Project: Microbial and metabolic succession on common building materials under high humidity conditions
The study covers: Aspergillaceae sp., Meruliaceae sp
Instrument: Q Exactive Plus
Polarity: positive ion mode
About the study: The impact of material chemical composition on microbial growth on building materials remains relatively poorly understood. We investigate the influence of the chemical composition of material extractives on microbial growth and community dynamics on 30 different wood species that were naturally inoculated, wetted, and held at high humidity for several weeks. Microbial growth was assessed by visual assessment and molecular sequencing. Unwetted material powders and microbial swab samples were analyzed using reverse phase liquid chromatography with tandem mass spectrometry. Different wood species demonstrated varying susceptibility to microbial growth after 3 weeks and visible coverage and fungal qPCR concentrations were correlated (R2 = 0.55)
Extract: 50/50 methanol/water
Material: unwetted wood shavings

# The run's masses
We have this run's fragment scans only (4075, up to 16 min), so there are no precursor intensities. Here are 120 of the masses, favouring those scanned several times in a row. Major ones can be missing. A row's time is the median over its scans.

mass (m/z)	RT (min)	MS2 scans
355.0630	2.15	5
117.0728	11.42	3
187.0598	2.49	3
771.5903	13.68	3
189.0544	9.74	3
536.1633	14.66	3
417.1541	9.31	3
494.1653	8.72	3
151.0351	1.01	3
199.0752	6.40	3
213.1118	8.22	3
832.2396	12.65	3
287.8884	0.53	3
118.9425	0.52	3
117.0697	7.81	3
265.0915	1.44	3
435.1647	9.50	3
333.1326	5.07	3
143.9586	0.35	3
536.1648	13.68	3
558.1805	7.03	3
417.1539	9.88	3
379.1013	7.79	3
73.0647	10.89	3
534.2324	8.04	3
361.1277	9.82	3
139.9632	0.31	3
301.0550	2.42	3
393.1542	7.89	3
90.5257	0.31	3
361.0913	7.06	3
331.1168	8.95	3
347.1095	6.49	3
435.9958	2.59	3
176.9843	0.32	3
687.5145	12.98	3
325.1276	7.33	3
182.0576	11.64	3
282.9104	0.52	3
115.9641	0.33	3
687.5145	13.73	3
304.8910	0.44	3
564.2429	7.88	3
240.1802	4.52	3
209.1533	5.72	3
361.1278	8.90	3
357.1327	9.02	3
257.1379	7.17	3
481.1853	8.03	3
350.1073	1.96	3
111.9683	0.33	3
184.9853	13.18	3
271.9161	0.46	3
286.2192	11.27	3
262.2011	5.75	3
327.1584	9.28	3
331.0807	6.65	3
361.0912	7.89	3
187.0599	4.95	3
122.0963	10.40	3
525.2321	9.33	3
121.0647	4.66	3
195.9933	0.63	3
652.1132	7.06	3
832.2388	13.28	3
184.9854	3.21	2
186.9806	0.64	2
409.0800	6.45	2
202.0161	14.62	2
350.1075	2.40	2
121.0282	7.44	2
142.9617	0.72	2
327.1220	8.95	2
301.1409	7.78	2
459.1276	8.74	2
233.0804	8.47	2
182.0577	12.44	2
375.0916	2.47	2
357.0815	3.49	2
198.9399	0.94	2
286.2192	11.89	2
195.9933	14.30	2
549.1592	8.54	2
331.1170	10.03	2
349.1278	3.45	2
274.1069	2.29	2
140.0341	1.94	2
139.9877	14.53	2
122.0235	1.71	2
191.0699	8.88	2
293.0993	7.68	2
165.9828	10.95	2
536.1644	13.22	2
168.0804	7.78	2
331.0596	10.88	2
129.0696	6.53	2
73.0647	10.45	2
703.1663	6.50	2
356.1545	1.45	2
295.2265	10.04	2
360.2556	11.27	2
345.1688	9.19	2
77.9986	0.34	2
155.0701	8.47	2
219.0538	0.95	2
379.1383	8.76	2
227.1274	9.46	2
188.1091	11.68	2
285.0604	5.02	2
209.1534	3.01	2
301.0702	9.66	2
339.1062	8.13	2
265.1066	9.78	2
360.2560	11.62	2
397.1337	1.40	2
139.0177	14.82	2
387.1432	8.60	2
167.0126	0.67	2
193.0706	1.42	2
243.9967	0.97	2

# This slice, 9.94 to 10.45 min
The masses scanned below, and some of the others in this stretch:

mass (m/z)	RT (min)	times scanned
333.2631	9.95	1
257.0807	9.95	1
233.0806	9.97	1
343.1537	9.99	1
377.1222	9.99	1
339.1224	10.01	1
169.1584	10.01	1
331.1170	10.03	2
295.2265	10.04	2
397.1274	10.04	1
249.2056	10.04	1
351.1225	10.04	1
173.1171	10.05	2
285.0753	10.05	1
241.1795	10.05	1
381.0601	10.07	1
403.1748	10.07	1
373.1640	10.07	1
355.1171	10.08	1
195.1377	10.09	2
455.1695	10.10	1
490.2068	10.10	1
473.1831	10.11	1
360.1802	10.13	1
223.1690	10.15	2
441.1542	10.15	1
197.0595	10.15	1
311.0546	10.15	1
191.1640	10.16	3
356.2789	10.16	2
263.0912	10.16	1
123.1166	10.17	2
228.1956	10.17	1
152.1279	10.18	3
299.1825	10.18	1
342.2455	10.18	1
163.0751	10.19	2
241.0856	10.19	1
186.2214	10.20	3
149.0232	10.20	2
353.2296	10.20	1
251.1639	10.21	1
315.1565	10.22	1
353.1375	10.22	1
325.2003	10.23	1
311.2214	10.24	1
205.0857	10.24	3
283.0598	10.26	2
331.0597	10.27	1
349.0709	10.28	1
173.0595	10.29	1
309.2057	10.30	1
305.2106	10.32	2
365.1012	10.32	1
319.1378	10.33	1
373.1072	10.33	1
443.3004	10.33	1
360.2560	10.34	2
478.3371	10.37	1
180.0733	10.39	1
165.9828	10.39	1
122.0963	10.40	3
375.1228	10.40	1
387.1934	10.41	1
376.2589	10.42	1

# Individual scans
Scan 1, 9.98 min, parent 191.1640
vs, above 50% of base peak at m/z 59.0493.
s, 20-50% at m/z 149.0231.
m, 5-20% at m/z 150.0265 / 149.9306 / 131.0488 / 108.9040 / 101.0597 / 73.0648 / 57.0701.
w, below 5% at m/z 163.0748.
Ion C10H23O3+, likely [M+H]+ of C10H22O3; structure open. Confidence 0.95. Likely class: Organooxygen compounds.
Structure candidates for C10H22O3 [M+H]+, most likely first: 1-(1-butoxypropan-2-yloxy)propan-2-ol, CCCCOCC(C)OCC(C)O (17%); 3-(3-butoxypropoxy)propan-1-ol, CCCCOCCCOCCCO (in silico) (3%); other (80%)
Annotated peaks: 101.0597 C5H9O2+; 73.0648 C4H9O+; 59.0493 C3H7O+; 57.0701 C4H9+

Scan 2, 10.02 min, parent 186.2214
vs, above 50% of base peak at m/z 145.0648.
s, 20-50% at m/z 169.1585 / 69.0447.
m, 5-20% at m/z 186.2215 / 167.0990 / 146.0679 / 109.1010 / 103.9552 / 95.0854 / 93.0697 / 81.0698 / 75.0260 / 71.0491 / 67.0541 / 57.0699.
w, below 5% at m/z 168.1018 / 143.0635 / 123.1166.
Ion formula probably C12H28N+. Some main peaks are unassigned, so the spectrum may be mixed.

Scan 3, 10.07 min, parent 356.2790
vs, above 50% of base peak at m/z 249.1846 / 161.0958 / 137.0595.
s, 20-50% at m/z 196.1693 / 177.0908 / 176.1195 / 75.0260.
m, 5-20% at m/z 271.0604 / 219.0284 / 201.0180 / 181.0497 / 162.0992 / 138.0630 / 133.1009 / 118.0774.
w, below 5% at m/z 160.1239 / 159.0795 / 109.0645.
Ion formula probably C20H38NO4+. Confidence 0.78.
Annotated peaks: 196.1693 C12H22NO+; 177.0908 C11H13O2+; 176.1195 C12H16O+•; 161.0958 C11H13O+; 159.0795 C11H11O+; 137.0595 C8H9O2+; 133.1009 C10H13+; 118.0774 C9H10+•; 109.0645 C7H9O+

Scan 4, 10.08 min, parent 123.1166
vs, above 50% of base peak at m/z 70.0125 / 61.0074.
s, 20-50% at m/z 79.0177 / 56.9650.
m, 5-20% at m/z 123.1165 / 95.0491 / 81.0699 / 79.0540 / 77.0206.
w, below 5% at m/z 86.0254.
Ion formula probably C9H15+. A better scan would help confirm this. Some main peaks are unassigned, so the spectrum may be mixed.

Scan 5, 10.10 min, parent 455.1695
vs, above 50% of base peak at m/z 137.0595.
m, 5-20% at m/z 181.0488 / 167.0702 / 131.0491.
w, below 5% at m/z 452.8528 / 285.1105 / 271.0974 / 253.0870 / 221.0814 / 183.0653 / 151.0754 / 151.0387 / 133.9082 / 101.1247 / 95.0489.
Ion formula probably C25H27O8+. Another ion of the same compound would help confirm this. Confidence 0.75.
Annotated peaks: 183.0653 C9H11O4+; 181.0488 C9H9O4+; 167.0702 C9H11O3+; 137.0595 C8H9O2+; 131.0491 C9H7O+; 95.0489 C6H7O+

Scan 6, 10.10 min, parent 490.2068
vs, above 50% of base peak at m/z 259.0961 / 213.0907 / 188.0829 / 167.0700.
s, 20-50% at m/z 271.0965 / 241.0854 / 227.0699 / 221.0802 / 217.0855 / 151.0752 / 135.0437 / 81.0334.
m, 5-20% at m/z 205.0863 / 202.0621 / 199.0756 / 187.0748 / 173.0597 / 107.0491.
Probably not a sample metabolite as such: calcium adduct ion, CaC16H39N4O8Cl+. Confidence 0.55.

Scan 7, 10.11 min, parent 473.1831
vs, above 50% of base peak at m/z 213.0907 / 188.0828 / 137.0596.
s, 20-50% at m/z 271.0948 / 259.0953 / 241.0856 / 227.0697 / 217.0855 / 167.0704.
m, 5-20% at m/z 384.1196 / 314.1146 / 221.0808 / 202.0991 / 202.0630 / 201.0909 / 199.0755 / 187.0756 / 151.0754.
Low-mass fragments fit 167.0704 C9H11O3+, 151.0754 C9H11O2+, 137.0596 C8H9O2+.

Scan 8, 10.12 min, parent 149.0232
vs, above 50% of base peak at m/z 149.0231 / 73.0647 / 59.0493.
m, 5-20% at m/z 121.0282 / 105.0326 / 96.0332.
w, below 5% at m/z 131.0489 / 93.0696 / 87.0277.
Composition C8H5O3+; not identified further. Possibly formed in the source. Some main peaks are unassigned, so the spectrum may be mixed.

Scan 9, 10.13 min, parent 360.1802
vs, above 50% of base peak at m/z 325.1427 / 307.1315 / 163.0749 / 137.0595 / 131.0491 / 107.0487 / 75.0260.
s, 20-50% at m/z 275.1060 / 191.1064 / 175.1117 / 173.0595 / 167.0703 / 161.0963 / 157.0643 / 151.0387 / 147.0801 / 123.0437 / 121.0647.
Ion C20H26NO5+, likely [M+NH4]+ of C20H22O5; structure open. Confidence 0.82.
Annotated peaks: 325.1427 C20H21O4+ (H2O + NH3 lost); 275.1060 C19H15O2+; 191.1064 C12H15O2+; 175.1117 C12H15O+; 173.0595 C11H9O2+; 167.0703 C9H11O3+; 163.0749 C10H11O2+; 161.0963 C11H13O+; 157.0643 C11H9O+; 151.0387 C8H7O3+; 147.0801 C10H11O+; 137.0595 C8H9O2+; 131.0491 C9H7O+; 123.0437 C7H7O2+; 121.0647 C8H9O+; 107.0487 C7H7O+

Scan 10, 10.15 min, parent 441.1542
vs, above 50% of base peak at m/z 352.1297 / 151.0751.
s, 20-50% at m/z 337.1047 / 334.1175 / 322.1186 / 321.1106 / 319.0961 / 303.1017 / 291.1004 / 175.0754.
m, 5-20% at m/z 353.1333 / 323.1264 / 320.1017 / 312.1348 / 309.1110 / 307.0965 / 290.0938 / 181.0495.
Ion C24H25O8+, likely [M+H]+ of C24H24O8; structure open. A better scan would help confirm this. Confidence 0.87.
Annotated peaks: 352.1297 C21H20O5+•; 323.1264 C20H19O4+; 322.1186 C20H18O4+•; 319.0961 C20H15O4+; 312.1348 C19H20O4+•; 309.1110 C19H17O4+; 307.0965 C19H15O4+; 303.1017 C20H15O3+; 291.1004 C19H15O3+; 290.0938 C19H14O3+•; 181.0495 C9H9O4+; 175.0754 C11H11O2+; 151.0751 C9H11O2+

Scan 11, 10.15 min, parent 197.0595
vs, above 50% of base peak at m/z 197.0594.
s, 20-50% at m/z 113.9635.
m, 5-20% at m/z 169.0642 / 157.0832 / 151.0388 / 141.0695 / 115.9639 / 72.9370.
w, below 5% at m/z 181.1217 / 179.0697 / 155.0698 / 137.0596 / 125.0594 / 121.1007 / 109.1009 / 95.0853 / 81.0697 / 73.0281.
Probably not a sample metabolite as such: calcium adduct ion, CaC7H13N2O2+. Confidence 0.52.

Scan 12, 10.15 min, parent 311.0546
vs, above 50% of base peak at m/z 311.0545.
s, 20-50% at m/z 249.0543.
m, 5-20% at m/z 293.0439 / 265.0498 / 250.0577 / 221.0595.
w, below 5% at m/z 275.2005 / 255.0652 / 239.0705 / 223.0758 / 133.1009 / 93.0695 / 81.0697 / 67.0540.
Composition C17H11O6+; not identified further. Confidence 0.98.
Annotated peaks: 311.0545 C17H11O6+ (precursor); 293.0439 C17H9O5+ (H2O lost); 265.0498 C16H9O4+ (CH2O2 lost); 249.0543 C16H9O3+ (CH2O3 lost); 239.0705 C15H11O3+ (C2O3 lost); 223.0758 C15H11O2+ (C2O4 lost); 221.0595 C15H9O2+ (C2H2O4 lost)

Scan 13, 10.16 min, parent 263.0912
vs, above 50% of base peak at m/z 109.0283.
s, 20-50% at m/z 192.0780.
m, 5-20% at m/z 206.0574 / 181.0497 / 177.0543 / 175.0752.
Ion C14H15O5+, likely [M+H]+ of C14H14O5; structure open. Confidence 0.87.
Annotated peaks: 192.0780 C11H12O3+•; 181.0497 C9H9O4+ (C5H6O lost); 177.0543 C10H9O3+ (C4H6O2 lost); 175.0752 C11H11O2+ (C3H4O3 lost); 109.0283 C6H5O2+

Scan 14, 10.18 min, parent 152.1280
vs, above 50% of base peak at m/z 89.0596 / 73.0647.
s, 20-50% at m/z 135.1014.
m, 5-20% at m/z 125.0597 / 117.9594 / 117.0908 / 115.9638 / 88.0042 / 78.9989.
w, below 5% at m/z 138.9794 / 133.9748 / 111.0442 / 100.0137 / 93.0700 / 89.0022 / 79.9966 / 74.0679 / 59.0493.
Tentatively 2-(2-Ethoxyethoxy)ethanol, CCOCCOCCO (C6H14O3, [M+NH4]+). Confidence 0.67. Likely class: Organooxygen compounds.
Structure candidates for C6H14O3 [M+NH4]+, most likely first: 2-(2-Ethoxyethoxy)ethanol, CCOCCOCCO (67%); other (33%)
Annotated peaks: 135.1014 C6H15O3+ (NH3 lost); 117.0908 C6H13O2+ (H2O + NH3 lost); 89.0596 C4H9O2+; 73.0647 C4H9O+

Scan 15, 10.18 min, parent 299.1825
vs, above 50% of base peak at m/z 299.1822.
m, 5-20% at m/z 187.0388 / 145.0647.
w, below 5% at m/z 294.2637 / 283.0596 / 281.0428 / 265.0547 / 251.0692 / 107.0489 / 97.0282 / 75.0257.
Composition C14H28NaO5+; not identified further. Another ion of the same compound would help confirm this.

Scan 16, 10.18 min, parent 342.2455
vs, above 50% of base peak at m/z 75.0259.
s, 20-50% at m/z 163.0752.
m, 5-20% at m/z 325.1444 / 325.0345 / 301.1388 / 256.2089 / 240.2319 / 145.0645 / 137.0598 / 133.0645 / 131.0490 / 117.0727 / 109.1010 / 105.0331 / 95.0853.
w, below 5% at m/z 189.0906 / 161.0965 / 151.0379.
Ion formula probably C19H36NO2S+. Another ion of the same compound would help confirm this. Confidence 0.59.
Annotated peaks: 256.2089 C15H30NS+ (C4H6O2 lost); 240.2319 C15H30NO+; 163.0752 C10H11O2+; 161.0965 C11H13O+; 145.0645 C10H9O+; 137.0598 C8H9O2+; 133.0645 C9H9O+; 131.0490 C9H7O+; 117.0727 C6H13S+; 109.1010 C8H13+; 105.0331 C7H5O+; 95.0853 C7H11+; 75.0259 C3H7S+

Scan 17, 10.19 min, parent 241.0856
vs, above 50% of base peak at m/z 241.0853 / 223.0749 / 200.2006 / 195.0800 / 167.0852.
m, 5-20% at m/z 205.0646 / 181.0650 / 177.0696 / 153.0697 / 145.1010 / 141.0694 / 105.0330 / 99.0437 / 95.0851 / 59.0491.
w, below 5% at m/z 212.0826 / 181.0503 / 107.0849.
Ion C15H13O3+, likely [M+H]+ of C15H12O3; structure open. Confidence 0.74.
Annotated peaks: 241.0853 C15H13O3+ (precursor); 223.0749 C15H11O2+ (H2O lost); 205.0646 C15H9O+ (2 H2O lost); 195.0800 C14H11O+ (CH2O2 lost); 181.0650 C13H9O+ (C2H4O2 lost); 177.0696 C14H9+ (CH2O2 + H2O lost); 167.0852 C13H11+ (C2H2O3 lost); 153.0697 C12H9+ (C3H4O3 lost); 141.0694 C11H9+; 105.0330 C7H5O+; 99.0437 C5H7O2+; 59.0491 C3H7O+

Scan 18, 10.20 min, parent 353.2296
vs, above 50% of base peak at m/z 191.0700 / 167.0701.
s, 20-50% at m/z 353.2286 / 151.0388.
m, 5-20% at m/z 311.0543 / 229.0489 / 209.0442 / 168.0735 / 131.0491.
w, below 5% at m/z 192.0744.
Ion formula probably C18H34NaO5+. Another ion of the same compound would help confirm this.

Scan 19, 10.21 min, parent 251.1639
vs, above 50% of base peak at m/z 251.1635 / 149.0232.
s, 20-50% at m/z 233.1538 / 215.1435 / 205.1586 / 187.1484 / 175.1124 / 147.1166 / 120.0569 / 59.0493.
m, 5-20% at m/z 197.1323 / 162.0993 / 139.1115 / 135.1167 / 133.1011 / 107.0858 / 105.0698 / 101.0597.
Ion C15H23O3+, likely [M+H]+ of C15H22O3; structure open. Confidence 0.84.
Annotated peaks: 251.1635 C15H23O3+ (precursor); 233.1538 C15H21O2+ (H2O lost); 215.1435 C15H19O+ (2 H2O lost); 205.1586 C14H21O+ (CH2O2 lost); 197.1323 C15H17+ (3 H2O lost); 187.1484 C14H19+ (CH2O2 + H2O lost); 175.1124 C12H15O+ (C3H8O2 lost); 147.1166 C11H15+; 139.1115 C9H15O+; 135.1167 C10H15+; 133.1011 C10H13+; 120.0569 C8H8O+•; 107.0858 C8H11+; 105.0698 C8H9+; 101.0597 C5H9O2+; 59.0493 C3H7O+

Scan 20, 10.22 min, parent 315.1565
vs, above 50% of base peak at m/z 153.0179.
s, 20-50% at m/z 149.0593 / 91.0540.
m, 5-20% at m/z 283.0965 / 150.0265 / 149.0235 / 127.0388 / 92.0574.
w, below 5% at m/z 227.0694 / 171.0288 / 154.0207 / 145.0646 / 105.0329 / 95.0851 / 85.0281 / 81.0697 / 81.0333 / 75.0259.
Ion formula probably C17H24NaO4+. Confidence 0.81.
Annotated peaks: 153.0179 C7H5O4+; 149.0593 C9H9O2+; 149.0235 C8H5O3+; 145.0646 C10H9O+; 127.0388 C6H7O3+; 91.0540 C7H7+; 85.0281 C4H5O2+

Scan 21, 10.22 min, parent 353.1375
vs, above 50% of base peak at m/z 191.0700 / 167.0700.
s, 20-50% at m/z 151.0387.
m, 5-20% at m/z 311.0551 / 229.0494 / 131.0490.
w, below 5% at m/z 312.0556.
Ranked ion formulas (unconfirmed): C21H21O5+, score 0.82. If C21H21O5+: fragments: 229.0494 C13H9O4+, 191.0700 C11H11O3+, 167.0700 C9H11O3+, 151.0387 C8H7O3+, 131.0490 C9H7O+.

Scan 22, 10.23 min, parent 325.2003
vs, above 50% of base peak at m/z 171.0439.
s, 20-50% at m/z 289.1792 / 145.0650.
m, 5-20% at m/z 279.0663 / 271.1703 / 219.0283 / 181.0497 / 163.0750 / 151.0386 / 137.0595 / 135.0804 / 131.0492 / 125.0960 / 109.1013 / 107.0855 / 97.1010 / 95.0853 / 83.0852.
Ion formula probably C18H29O5+. Confidence 0.58.
Annotated peaks: 289.1792 C18H25O3+ (2 H2O lost); 181.0497 C9H9O4+; 171.0439 C11H7O2+; 163.0750 C10H11O2+; 151.0386 C8H7O3+; 145.0650 C10H9O+; 137.0595 C8H9O2+; 135.0804 C9H11O+; 131.0492 C9H7O+; 125.0960 C8H13O+; 109.1013 C8H13+; 107.0855 C8H11+; 97.1010 C7H13+; 95.0853 C7H11+; 83.0852 C6H11+

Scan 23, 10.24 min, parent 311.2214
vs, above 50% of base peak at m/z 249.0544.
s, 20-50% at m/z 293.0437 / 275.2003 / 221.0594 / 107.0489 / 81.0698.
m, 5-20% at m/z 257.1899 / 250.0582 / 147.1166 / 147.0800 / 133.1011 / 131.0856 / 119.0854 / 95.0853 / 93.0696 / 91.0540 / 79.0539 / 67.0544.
Composition C18H31O4+; not identified further. Confidence 0.98.
Annotated peaks: 275.2003 C18H27O2+ (2 H2O lost); 257.1899 C18H25O+ (3 H2O lost); 147.1166 C11H15+; 147.0800 C10H11O+; 133.1011 C10H13+; 131.0856 C10H11+; 119.0854 C9H11+; 107.0489 C7H7O+; 95.0853 C7H11+; 93.0696 C7H9+; 91.0540 C7H7+; 81.0698 C6H9+; 79.0539 C6H7+; 67.0544 C5H7+

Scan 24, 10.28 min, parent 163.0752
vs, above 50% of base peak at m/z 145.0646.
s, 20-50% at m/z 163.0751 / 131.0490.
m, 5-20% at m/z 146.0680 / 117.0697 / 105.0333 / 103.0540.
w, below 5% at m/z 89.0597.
Composition C10H11O2+; not identified further. Confidence 1.00.
Annotated peaks: 163.0751 C10H11O2+ (precursor); 145.0646 C10H9O+ (H2O lost); 131.0490 C9H7O+ (CH4O lost); 117.0697 C9H9+ (CH2O2 lost); 105.0333 C7H5O+ (C3H6O lost); 103.0540 C8H7+ (C2H4O2 lost)

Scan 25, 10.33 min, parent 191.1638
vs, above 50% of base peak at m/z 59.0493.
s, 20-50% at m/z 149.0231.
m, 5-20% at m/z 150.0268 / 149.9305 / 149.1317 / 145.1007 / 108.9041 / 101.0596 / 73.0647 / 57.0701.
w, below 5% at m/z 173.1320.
Ion C10H23O3+, likely [M+H]+ of C10H22O3; structure open. Confidence 0.95. Likely class: Organooxygen compounds.
Structure candidates for C10H22O3 [M+H]+, most likely first: 1-(1-butoxypropan-2-yloxy)propan-2-ol, CCCCOCC(C)OCC(C)O (17%); 3-(3-butoxypropoxy)propan-1-ol, CCCCOCCCOCCCO (in silico) (3%); other (80%)
Annotated peaks: 101.0596 C5H9O2+; 73.0647 C4H9O+; 59.0493 C3H7O+; 57.0701 C4H9+

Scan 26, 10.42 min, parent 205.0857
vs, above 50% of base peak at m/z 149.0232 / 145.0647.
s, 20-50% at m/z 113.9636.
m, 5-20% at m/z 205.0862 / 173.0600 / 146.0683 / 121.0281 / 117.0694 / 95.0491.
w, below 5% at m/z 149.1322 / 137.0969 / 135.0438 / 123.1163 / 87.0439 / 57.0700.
Composition C12H13O3+; not identified further. Confidence 0.91.
Annotated peaks: 205.0862 C12H13O3+ (precursor); 173.0600 C11H9O2+ (CH4O lost); 149.0232 C8H5O3+ (C4H8 lost); 145.0647 C10H9O+ (C2H4O2 lost); 121.0281 C7H5O2+ (C5H8O lost); 117.0694 C9H9+ (C3H4O3 lost); 95.0491 C6H7O+; 87.0439 C4H7O2+; 57.0700 C4H9+

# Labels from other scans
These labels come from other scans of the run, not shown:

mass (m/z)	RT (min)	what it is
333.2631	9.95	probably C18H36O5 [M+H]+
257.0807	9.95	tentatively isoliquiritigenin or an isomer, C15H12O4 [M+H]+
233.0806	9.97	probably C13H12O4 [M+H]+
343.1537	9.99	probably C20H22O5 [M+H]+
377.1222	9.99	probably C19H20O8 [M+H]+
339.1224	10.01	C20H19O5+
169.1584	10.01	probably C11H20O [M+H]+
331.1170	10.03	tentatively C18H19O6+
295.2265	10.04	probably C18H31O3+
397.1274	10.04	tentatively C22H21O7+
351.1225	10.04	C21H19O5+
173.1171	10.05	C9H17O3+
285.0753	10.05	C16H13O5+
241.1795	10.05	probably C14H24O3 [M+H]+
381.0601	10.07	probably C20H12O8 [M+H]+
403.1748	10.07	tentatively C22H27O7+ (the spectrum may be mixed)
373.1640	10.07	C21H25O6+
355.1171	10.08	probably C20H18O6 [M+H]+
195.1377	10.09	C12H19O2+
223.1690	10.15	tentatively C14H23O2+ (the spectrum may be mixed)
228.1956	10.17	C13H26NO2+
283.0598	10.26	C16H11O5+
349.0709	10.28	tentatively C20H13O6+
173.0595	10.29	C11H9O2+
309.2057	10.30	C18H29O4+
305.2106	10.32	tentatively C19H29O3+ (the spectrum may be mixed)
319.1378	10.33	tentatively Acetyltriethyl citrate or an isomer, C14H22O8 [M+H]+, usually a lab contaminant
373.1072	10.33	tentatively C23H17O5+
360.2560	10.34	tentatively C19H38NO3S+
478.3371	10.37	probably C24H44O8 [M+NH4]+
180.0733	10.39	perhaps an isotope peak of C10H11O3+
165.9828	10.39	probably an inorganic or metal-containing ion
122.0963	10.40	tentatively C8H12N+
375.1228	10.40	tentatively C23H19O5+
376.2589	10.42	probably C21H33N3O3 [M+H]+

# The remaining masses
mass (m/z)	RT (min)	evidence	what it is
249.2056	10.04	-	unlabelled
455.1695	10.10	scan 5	tentatively C25H27O8+
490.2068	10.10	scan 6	probably a calcium adduct ion
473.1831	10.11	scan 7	unlabelled
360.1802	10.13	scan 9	probably C20H22O5 [M+NH4]+
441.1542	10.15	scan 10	probably C24H24O8 [M+H]+
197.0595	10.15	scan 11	probably a calcium adduct ion
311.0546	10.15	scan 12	C17H11O6+
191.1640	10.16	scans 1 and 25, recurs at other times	probably C10H22O3 [M+H]+ (perhaps background, or a peak's tail)
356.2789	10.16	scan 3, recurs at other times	tentatively C20H38NO4+ (perhaps background, or a peak's tail)
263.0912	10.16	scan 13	probably C14H14O5 [M+H]+
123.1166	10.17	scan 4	tentatively C9H15+ (the spectrum may be mixed)
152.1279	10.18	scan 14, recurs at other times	tentatively 2-(2-Ethoxyethoxy)ethanol, C6H14O3 [M+NH4]+, usually a lab contaminant (perhaps background, or a peak's tail)
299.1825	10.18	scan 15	probably C14H28NaO5+
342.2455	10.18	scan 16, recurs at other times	tentatively C19H36NO2S+ (perhaps background, or a peak's tail)
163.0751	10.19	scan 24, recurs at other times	C10H11O2+ (perhaps background, or a peak's tail)
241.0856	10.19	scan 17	probably C15H12O3 [M+H]+
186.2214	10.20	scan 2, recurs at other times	tentatively C12H28N+ (the spectrum may be mixed) (perhaps background, or a peak's tail)
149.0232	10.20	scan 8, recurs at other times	probably C8H5O3+ (the spectrum may be mixed) (perhaps background, or a peak's tail)
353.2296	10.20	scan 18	tentatively C18H34NaO5+
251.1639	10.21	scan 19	probably C15H22O3 [M+H]+
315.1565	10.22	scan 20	tentatively C17H24NaO4+
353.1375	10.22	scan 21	unlabelled
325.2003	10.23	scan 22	tentatively C18H29O5+
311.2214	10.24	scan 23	C18H31O4+
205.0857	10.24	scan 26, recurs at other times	C12H13O3+ (perhaps background, or a peak's tail)
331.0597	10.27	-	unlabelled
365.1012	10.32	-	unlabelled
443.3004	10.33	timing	probably [M+H-H2O]+ of the molecule that gives 478.3371 (C24H44O8)
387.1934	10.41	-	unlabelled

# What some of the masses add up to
- At 10.37 min, 2 masses probably come from one molecule, C24H44O8: 478.3371 [M+NH4]+ and 443.3004 [M+H-H2O]+.